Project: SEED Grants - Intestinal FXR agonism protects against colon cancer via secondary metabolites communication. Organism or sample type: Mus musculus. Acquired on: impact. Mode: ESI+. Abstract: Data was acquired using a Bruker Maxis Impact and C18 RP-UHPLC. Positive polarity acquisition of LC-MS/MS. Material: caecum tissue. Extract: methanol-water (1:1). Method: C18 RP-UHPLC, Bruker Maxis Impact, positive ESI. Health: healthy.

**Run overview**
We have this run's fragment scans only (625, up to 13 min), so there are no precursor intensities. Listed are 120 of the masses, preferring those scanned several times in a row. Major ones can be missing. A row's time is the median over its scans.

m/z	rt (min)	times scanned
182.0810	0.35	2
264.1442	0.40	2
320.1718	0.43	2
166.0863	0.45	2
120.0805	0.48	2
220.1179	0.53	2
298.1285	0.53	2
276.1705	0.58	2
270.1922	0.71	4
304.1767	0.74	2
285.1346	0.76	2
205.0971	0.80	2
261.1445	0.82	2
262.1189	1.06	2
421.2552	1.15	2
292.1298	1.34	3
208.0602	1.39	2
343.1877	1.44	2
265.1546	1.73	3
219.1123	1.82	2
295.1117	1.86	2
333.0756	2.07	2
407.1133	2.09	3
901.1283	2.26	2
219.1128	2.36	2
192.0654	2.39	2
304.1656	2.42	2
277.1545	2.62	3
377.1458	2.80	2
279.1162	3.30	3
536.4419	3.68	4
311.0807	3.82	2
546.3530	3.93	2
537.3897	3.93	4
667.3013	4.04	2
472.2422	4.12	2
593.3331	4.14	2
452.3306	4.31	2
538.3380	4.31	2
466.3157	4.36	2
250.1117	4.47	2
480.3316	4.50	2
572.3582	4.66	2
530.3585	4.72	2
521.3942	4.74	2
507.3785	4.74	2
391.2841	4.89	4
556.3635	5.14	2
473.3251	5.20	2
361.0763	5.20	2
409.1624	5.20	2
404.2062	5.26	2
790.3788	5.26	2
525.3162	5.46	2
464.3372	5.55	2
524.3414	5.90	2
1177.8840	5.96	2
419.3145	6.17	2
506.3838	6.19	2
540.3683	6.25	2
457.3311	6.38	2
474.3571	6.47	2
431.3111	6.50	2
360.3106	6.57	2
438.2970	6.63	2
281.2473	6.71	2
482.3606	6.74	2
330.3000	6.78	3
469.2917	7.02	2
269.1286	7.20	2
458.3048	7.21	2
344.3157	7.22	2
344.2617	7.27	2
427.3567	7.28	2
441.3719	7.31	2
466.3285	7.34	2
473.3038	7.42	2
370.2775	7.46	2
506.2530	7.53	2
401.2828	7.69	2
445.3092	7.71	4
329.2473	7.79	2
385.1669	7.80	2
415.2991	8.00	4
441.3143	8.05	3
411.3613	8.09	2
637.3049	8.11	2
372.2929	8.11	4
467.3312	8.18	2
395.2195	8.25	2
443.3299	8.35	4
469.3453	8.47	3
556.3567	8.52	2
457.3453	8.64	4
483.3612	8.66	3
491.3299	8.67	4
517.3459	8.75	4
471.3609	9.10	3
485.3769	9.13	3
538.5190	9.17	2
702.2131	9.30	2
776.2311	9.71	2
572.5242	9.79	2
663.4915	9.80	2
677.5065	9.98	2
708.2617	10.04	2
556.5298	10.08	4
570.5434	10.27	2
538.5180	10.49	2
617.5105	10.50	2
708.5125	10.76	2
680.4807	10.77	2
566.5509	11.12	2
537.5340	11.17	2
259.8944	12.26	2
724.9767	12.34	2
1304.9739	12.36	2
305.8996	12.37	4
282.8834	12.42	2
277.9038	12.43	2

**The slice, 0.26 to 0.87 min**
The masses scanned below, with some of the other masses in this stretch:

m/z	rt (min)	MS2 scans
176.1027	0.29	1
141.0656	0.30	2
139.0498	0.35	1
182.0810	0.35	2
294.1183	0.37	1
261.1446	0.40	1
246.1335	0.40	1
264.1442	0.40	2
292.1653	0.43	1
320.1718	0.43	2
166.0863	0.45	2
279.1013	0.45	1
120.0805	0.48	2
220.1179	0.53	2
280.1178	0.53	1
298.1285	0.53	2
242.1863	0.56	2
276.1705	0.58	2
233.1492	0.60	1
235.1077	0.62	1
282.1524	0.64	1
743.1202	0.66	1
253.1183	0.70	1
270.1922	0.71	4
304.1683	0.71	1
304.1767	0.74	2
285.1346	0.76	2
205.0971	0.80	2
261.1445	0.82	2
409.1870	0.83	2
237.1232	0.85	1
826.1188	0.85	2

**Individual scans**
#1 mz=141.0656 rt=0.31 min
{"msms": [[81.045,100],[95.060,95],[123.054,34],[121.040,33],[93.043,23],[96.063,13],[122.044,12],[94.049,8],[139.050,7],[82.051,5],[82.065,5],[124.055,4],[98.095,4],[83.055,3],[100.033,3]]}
C6H9N2O2+; most likely C6H8N2O2 as [M+H]+. No structure assigned. A better scan would help confirm this.
Annotated peaks:
  81.045 C4H5N2+ (loss of C2H4O2)
  82.065 C5H8N+ (loss of CHNO2)
  95.060 C5H7N2+ (loss of CH2O2)
Candidates for C6H8N2O2 [M+H]+, with the chance of each:
  0.32 imidazole propionate, O=C(O)CCc1c[nH]cn1
  0.03 1-hydroxy-3-(1H-imidazol-4-yl)propan-2-one, O=C(CO)Cc1c[nH]cn1
  0.65 other

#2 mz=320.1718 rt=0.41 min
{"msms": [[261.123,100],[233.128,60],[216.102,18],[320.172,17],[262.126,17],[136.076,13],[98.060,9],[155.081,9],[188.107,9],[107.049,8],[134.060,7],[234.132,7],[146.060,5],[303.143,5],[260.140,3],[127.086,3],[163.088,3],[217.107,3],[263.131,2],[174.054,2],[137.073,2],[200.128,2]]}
Tentatively N=C(N)NCCCC1NC(=O)C(Cc2ccc(O)cc2)NC1=O or a related isomer (C15H21N5O3, [M+H]+).
Annotated peaks:
  98.060 C5H8NO+
  107.049 C7H7O+
  134.060 C8H8NO+
  136.076 C8H10NO+
  146.060 C9H8NO+
  155.081 C7H11N2O2+
  188.107 C12H14NO+
  216.102 C13H14NO2+
  233.128 C13H17N2O2+ (loss of C2H5N3O)
  261.123 C14H17N2O3+ (loss of CH5N3)
  320.172 C15H22N5O3+ precursor

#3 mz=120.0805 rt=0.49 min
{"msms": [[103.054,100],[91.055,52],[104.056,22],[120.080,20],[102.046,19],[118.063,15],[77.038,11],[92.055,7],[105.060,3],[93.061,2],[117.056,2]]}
Composition C8H10N+; not identified further.
Annotated peaks:
  77.038 C6H5+ (loss of C2H5N)
  91.055 C7H7+ (loss of CH3N)
  102.046 C8H6+•
  103.054 C8H7+ (loss of NH3)
  120.080 C8H10N+ precursor

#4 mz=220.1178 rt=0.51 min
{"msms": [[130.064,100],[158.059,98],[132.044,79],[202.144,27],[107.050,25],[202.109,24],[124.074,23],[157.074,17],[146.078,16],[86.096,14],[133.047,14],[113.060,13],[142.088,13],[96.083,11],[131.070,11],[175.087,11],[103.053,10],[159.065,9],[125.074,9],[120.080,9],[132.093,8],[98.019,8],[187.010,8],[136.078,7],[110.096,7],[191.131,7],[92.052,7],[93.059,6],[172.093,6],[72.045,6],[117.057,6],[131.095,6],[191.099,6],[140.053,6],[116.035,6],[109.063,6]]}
Composition C9H18NO5+; not identified further. A better scan would help confirm this.

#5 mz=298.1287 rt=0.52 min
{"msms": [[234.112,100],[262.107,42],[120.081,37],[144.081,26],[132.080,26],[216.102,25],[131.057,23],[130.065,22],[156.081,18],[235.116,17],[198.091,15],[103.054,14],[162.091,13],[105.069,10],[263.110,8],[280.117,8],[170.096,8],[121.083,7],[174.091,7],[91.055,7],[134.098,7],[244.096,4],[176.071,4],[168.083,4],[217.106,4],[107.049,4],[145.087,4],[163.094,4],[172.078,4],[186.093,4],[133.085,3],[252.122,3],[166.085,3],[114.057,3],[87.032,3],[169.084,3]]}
C14H20NO6+; most likely C14H19NO6 as [M+H]+. No structure assigned. Likely class: Carboxylic acids and derivatives.
Annotated peaks:
  91.055 C7H7+
  103.054 C8H7+
  105.069 C8H9+
  107.049 C7H7O+
  120.081 C8H10N+
  130.065 C9H8N+
  132.080 C9H10N+
  144.081 C10H10N+
  156.081 C11H10N+
  162.091 C10H12NO+
  170.096 C12H12N+
  174.091 C11H12NO+
  176.071 C10H10NO2+
  198.091 C13H12NO+
  216.102 C13H14NO2+
  234.112 C13H16NO3+ (loss of CH2O2 + H2O)
  244.096 C14H14NO3+ (loss of 3 H2O)
  262.107 C14H16NO4+ (loss of 2 H2O)
  280.117 C14H18NO5+ (loss of H2O)
Candidates for C14H19NO6 [M+H]+, with the chance of each:
  0.28 O=C(O)C(Cc1ccccc1)NCC1(O)OCC(O)C1O
  0.05 O=CC(NC(Cc1ccccc1)C(=O)O)C(O)C(O)CO (in silico)
  0.03 O=C(O)C(Cc1ccccc1)N=CC(O)C(O)C(O)CO (in silico)
  0.64 other

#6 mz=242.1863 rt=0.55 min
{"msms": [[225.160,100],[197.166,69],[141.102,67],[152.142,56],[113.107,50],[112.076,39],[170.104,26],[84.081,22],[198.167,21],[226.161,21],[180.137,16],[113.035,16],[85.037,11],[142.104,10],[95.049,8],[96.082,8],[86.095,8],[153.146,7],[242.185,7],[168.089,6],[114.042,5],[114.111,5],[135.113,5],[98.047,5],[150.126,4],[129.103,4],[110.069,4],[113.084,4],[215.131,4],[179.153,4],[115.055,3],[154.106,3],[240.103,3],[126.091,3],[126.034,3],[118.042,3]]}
C12H24N3O2+; most likely C12H23N3O2 as [M+H]+. No structure assigned.
Annotated peaks:
  84.081 C5H10N+
  86.095 C5H12N+
  95.049 C6H7O+
  112.076 C6H10NO+
  113.107 C6H13N2+
  135.113 C5H15N2O2+
  141.102 C7H13N2O+
  225.160 C12H21N2O2+ (loss of NH3)
  242.185 C12H24N3O2+ precursor
Candidates for C12H23N3O2 [M+H]+, with the chance of each:
  0.25 3-(4-aminobutyl)-6-(2-methylpropyl)piperazine-2,5-dione, CC(C)CC1NC(=O)C(CCCCN)NC1=O
  0.06 3-(4-aminobutyl)-6-[(2S)-butan-2-yl]piperazine-2,5-dione, CCC(C)C1NC(=O)C(CCCCN)NC1=O (in silico)
  0.69 other

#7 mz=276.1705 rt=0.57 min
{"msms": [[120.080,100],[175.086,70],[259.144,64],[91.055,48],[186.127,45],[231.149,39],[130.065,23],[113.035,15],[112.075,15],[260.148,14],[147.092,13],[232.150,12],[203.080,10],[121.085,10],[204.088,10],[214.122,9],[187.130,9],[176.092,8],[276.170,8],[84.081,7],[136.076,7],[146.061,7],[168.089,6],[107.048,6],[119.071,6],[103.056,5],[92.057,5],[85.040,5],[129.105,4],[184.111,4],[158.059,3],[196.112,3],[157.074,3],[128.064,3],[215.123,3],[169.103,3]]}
Composition C15H22N3O2+; not identified further. Likely class: Carboxylic acids and derivatives.
Annotated peaks:
  84.081 C5H10N+
  85.040 C3H5N2O+
  91.055 C7H7+
  112.075 C6H10NO+
  113.035 C4H5N2O2+
  120.080 C8H10N+
  130.065 C9H8N+
  136.076 C8H10NO+
  146.061 C9H8NO+
  147.092 C9H11N2+
  175.086 C10H11N2O+
  186.127 C13H16N+ (loss of C2H6N2O2)
  203.080 C11H11N2O2+ (loss of C4H11N)
  214.122 C14H16NO+ (loss of CH6N2O)
  231.149 C14H19N2O+ (loss of CH3NO)
  259.144 C15H19N2O2+ (loss of NH3)
  276.170 C15H22N3O2+ precursor
Candidates for C15H21N3O2 [M+H]+, with the chance of each:
  0.41 3-(4-aminobutyl)-6-benzylpiperazine-2,5-dione, NCCCCC1NC(=O)C(Cc2ccccc2)NC1=O
  0.59 other

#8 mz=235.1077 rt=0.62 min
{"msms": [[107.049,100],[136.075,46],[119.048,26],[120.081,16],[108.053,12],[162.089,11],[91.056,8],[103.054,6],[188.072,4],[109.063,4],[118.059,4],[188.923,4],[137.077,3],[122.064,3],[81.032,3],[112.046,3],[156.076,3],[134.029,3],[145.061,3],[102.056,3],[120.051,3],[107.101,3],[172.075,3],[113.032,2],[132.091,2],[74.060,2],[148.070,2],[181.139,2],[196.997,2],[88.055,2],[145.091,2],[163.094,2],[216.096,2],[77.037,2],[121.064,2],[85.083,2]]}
C12H15N2O3+; most likely C12H14N2O3 as [M+H]+. No structure assigned. Likely class: Carboxylic acids and derivatives.
Annotated peaks:
  103.054 C8H7+
  107.049 C7H7O+
  120.081 C8H10N+
  136.075 C8H10NO+ (loss of C4H5NO2)
Candidates for C12H14N2O3 [M+H]+, with the chance of each:
  0.39 cyclo(L-Tyr-Ala), CC1NC(=O)C(Cc2ccc(O)cc2)NC1=O
  0.61 other

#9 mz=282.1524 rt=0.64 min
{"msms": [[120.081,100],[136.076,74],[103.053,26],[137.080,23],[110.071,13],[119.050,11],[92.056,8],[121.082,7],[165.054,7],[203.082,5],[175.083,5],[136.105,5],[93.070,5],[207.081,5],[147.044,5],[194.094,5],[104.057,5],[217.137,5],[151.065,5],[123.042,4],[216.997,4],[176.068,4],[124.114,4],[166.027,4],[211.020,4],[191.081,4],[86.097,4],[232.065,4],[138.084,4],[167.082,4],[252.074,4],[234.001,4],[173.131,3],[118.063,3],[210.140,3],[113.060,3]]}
Best ion formula, uncertain: C14H21N2O4+. What was isolated is the M+1 isotope of that ion.

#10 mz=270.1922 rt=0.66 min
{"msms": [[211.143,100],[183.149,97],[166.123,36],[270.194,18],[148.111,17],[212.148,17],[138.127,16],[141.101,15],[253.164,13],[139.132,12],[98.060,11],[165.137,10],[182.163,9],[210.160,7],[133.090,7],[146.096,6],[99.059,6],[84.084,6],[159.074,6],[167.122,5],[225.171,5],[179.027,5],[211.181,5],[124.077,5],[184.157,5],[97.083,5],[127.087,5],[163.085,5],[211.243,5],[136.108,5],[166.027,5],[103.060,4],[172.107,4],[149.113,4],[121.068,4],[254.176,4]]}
Tentatively cyclo(L-Leu-Arg), CC(C)CC1NC(=O)C(CCCNC(=N)N)NC1=O or a related isomer (C12H23N5O2, [M+H]+). Likely class: Carboxylic acids and derivatives.
Annotated peaks:
  98.060 C5H8NO+
  127.087 C6H11N2O+
  136.108 C4H14N3O2+
  138.127 C9H16N+
  146.096 C10H12N+
  148.111 C10H14N+
  166.123 C10H16NO+
  172.107 C7H14N3O2+ (loss of C5H10N2)
  183.149 C10H19N2O+ (loss of C2H5N3O)
  210.160 C11H20N3O+ (loss of CH4N2O)
  211.143 C11H19N2O2+ (loss of CH5N3)
  225.171 C11H21N4O+ (loss of CH3NO)
  270.194 C12H24N5O2+ precursor
Candidates for C12H23N5O2 [M+H]+, with the chance of each:
  0.40 cyclo(L-Leu-Arg), CC(C)CC1NC(=O)C(CCCNC(=N)N)NC1=O
  0.06 CCC(C)C1NC(=O)C(CCCNC(=N)N)NC1=O (in silico)
  0.54 other

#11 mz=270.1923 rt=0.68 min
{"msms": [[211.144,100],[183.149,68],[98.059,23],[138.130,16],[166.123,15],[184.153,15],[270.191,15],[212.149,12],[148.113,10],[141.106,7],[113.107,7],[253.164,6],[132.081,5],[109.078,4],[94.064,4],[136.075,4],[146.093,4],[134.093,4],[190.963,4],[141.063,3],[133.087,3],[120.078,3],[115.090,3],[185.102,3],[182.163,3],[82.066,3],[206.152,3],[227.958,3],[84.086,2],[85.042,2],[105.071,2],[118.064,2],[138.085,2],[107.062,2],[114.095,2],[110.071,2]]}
Tentatively cyclo(L-Leu-Arg), CC(C)CC1NC(=O)C(CCCNC(=N)N)NC1=O or a related isomer (C12H23N5O2, [M+H]+). Likely class: Carboxylic acids and derivatives.
Annotated peaks:
  98.059 C5H8NO+
  113.107 C6H13N2+
  132.081 C9H10N+
  166.123 C10H16NO+
  183.149 C10H19N2O+ (loss of C2H5N3O)
  211.144 C11H19N2O2+ (loss of CH5N3)
  270.191 C12H24N5O2+ precursor

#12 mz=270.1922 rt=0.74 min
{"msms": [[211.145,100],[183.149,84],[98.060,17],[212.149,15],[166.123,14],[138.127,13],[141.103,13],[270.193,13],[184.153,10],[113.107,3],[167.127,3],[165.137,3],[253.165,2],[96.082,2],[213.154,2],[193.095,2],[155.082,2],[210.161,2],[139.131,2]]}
C12H24N5O2+; most likely C12H23N5O2 as [M+H]+. No structure assigned. Likely class: Carboxylic acids and derivatives.
Annotated peaks:
  98.060 C5H8NO+
  138.127 C9H16N+
  183.149 C10H19N2O+ (loss of C2H5N3O)
  211.145 C11H19N2O2+ (loss of CH5N3)
  270.193 C12H24N5O2+ precursor
Candidates for C12H23N5O2 [M+H]+, with the chance of each:
  0.44 cyclo(L-Leu-Arg), CC(C)CC1NC(=O)C(CCCNC(=N)N)NC1=O
  0.07 CCC(C)C1NC(=O)C(CCCNC(=N)N)NC1=O (in silico)
  0.49 other

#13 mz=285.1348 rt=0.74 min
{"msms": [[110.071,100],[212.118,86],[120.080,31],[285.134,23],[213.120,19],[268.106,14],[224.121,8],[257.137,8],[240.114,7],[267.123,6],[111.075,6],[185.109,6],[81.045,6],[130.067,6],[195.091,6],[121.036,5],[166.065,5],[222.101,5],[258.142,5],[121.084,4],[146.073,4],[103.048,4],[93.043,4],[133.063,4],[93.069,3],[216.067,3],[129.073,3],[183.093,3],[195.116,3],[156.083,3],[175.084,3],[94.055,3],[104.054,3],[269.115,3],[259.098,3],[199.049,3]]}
C15H17N4O2+; most likely C15H16N4O2 as [M+H]+. No structure assigned. A better scan would help confirm this.
Annotated peaks:
  81.045 C4H5N2+
  110.071 C5H8N3+
  120.080 C8H10N+
  166.065 C12H8N+
  195.091 C13H11N2+ (loss of C2H6N2O2)
  212.118 C13H14N3+ (loss of C2H3NO2)
  267.123 C15H15N4O+ (loss of H2O)
  285.134 C15H17N4O2+ precursor
Candidates for C15H16N4O2 [M+H]+, with the chance of each:
  0.29 CYCLO(-HIS-PHE), O=C1NC(Cc2cnc[nH]2)C(=O)NC1Cc1ccccc1
  0.71 other

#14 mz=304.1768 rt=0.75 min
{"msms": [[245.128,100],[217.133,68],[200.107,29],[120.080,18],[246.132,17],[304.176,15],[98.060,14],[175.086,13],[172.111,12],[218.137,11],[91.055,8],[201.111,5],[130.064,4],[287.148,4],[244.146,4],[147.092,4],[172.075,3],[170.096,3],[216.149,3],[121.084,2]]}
[M+H]+ of C15H21N5O2; probably N=C(N)NCCCC1NC(=O)C(Cc2ccccc2)NC1=O or a near isomer. Likely class: Carboxylic acids and derivatives.
Annotated peaks:
  91.055 C7H7+
  98.060 C5H8NO+
  120.080 C8H10N+
  130.064 C9H8N+
  172.111 C12H14N+
  175.086 C10H11N2O+
  200.107 C13H14NO+
  217.133 C13H17N2O+ (loss of C2H5N3O)
  245.128 C14H17N2O2+ (loss of CH5N3)
  304.176 C15H22N5O2+ precursor

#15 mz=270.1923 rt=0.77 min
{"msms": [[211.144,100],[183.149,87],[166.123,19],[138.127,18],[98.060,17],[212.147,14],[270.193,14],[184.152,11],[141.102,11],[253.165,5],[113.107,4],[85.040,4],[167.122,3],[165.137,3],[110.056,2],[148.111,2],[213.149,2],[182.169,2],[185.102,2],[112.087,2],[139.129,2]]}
C12H24N5O2+; most likely C12H23N5O2 as [M+H]+. No structure assigned. Likely class: Carboxylic acids and derivatives.
Annotated peaks:
  98.060 C5H8NO+
  138.127 C9H16N+
  141.102 C7H13N2O+
  166.123 C10H16NO+
  183.149 C10H19N2O+ (loss of C2H5N3O)
  211.144 C11H19N2O2+ (loss of CH5N3)
  253.165 C12H21N4O2+ (loss of NH3)
  270.193 C12H24N5O2+ precursor
Candidates for C12H23N5O2 [M+H]+, with the chance of each:
  0.44 cyclo(L-Leu-Arg), CC(C)CC1NC(=O)C(CCCNC(=N)N)NC1=O
  0.07 CCC(C)C1NC(=O)C(CCCNC(=N)N)NC1=O (in silico)
  0.49 other

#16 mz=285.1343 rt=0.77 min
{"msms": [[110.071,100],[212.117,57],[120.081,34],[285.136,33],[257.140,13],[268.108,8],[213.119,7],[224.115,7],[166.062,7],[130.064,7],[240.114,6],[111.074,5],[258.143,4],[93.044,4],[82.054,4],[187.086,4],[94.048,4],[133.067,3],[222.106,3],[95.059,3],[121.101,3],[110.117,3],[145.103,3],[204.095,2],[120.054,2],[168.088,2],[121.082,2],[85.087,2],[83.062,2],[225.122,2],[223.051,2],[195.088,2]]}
Composition C15H17N4O2+; not identified further. Likely class: Carboxylic acids and derivatives.
Annotated peaks:
  93.044 C5H5N2+
  110.071 C5H8N3+
  120.081 C8H10N+
  130.064 C9H8N+
  212.117 C13H14N3+ (loss of C2H3NO2)
  257.140 C14H17N4O+ (loss of CO)
  268.108 C15H14N3O2+ (loss of NH3)
  285.136 C15H17N4O2+ precursor
Candidates, with the chance of each:
  0.49 CYCLO(-HIS-PHE), O=C1NC(Cc2cnc[nH]2)C(=O)NC1Cc1ccccc1 as [M+H]+
  0.14 Phe-his, NC(Cc1ccccc1)C(=O)NC(Cc1cnc[nH]1)C(=O)O as [M+H-H2O]+
  0.37 other

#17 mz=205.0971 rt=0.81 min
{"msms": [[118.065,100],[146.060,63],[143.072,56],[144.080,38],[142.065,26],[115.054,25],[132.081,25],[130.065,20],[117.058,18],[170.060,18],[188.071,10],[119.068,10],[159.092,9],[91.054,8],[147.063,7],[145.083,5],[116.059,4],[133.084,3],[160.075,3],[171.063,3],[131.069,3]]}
Neutral formula C11H12N2O2 ([M+H]+); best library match Tryptophan, SMILES NC(Cc1c[nH]c2ccccc12)C(=O)O. Belongs to Indoles and derivatives.
Annotated peaks:
  91.054 C7H7+
  115.054 C9H7+ (loss of C2H6N2O2)
  117.058 C8H7N+•
  118.065 C8H8N+ from *c1c[nH]c2ccccc12
  130.065 C9H8N+ indolylmethyl (quinolinium)
  132.081 C9H10N+ from *Cc1c[nH]c2ccccc12
  142.065 C10H8N+ (loss of CH5NO2)
  143.072 C10H9N+•
  144.080 C10H10N+ (loss of CH3NO2)
  146.060 C9H8NO+ (loss of C2H5NO)
  159.092 C10H11N2+ tryptophan immonium
  170.060 C11H8NO+ (loss of H2O + NH3)
  188.071 C11H10NO2+ (loss of NH3)

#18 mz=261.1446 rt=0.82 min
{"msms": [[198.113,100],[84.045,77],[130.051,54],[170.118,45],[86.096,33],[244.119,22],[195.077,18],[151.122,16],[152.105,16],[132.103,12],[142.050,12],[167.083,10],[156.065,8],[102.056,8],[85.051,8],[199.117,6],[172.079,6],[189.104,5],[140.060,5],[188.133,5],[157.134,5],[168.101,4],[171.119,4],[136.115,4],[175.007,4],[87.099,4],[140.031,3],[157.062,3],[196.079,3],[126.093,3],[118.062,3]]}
Composition C11H21N2O5+; not identified further. A better scan would help confirm this.

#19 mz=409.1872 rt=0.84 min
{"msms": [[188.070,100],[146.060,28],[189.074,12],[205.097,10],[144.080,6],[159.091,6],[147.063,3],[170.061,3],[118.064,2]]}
Composition C22H25N4O4+; not identified further. Likely class: Indoles and derivatives.
Annotated peaks:
  144.080 C10H10N+
  146.060 C9H8NO+
  159.091 C10H11N2+
  188.070 C11H10NO2+
  205.097 C11H13N2O2+

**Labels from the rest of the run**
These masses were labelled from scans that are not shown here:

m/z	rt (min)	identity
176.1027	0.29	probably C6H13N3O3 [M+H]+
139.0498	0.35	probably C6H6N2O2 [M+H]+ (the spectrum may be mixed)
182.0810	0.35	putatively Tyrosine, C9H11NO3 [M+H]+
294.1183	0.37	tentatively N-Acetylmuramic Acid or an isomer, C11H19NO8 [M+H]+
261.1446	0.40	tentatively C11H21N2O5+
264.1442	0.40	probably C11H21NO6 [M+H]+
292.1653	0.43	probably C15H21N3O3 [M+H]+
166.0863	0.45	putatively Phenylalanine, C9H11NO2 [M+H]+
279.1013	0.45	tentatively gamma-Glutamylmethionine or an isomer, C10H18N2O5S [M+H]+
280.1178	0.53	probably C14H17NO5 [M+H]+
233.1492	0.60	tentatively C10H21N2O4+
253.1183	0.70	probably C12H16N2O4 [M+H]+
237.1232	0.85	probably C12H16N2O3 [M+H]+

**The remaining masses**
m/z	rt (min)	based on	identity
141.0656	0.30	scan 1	probably C6H8N2O2 [M+H]+
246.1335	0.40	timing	probably [M+H-H2O]+ of the molecule that gives 264.1442 (C11H21NO6)
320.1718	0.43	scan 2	tentatively N=C(N)NCCCC1NC(=O)C(Cc2ccc(O)cc2)NC1=O or an isomer, C15H21N5O3 [M+H]+
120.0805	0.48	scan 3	C8H10N+
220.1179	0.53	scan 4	probably C9H18NO5+
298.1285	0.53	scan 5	probably C14H19NO6 [M+H]+
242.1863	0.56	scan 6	probably C12H23N3O2 [M+H]+
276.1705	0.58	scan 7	C15H22N3O2+
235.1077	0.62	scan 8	probably C12H14N2O3 [M+H]+
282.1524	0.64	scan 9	perhaps an isotope peak of C14H21N2O4+
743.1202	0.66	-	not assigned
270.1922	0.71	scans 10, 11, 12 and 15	tentatively cyclo(L-Leu-Arg) or an isomer, C12H23N5O2 [M+H]+
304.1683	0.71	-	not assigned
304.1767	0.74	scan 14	likely N=C(N)NCCCC1NC(=O)C(Cc2ccccc2)NC1=O or an isomer, C15H21N5O2 [M+H]+
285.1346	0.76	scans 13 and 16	probably C15H16N4O2 [M+H]+
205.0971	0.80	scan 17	putatively Tryptophan, C11H12N2O2 [M+H]+
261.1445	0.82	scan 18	probably C11H21N2O5+
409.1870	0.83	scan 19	C22H25N4O4+
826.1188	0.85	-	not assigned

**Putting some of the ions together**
- At 0.40 min, 2 masses probably come from one molecule, C11H21NO6: 264.1442 [M+H]+ and 246.1335 [M+H-H2O]+.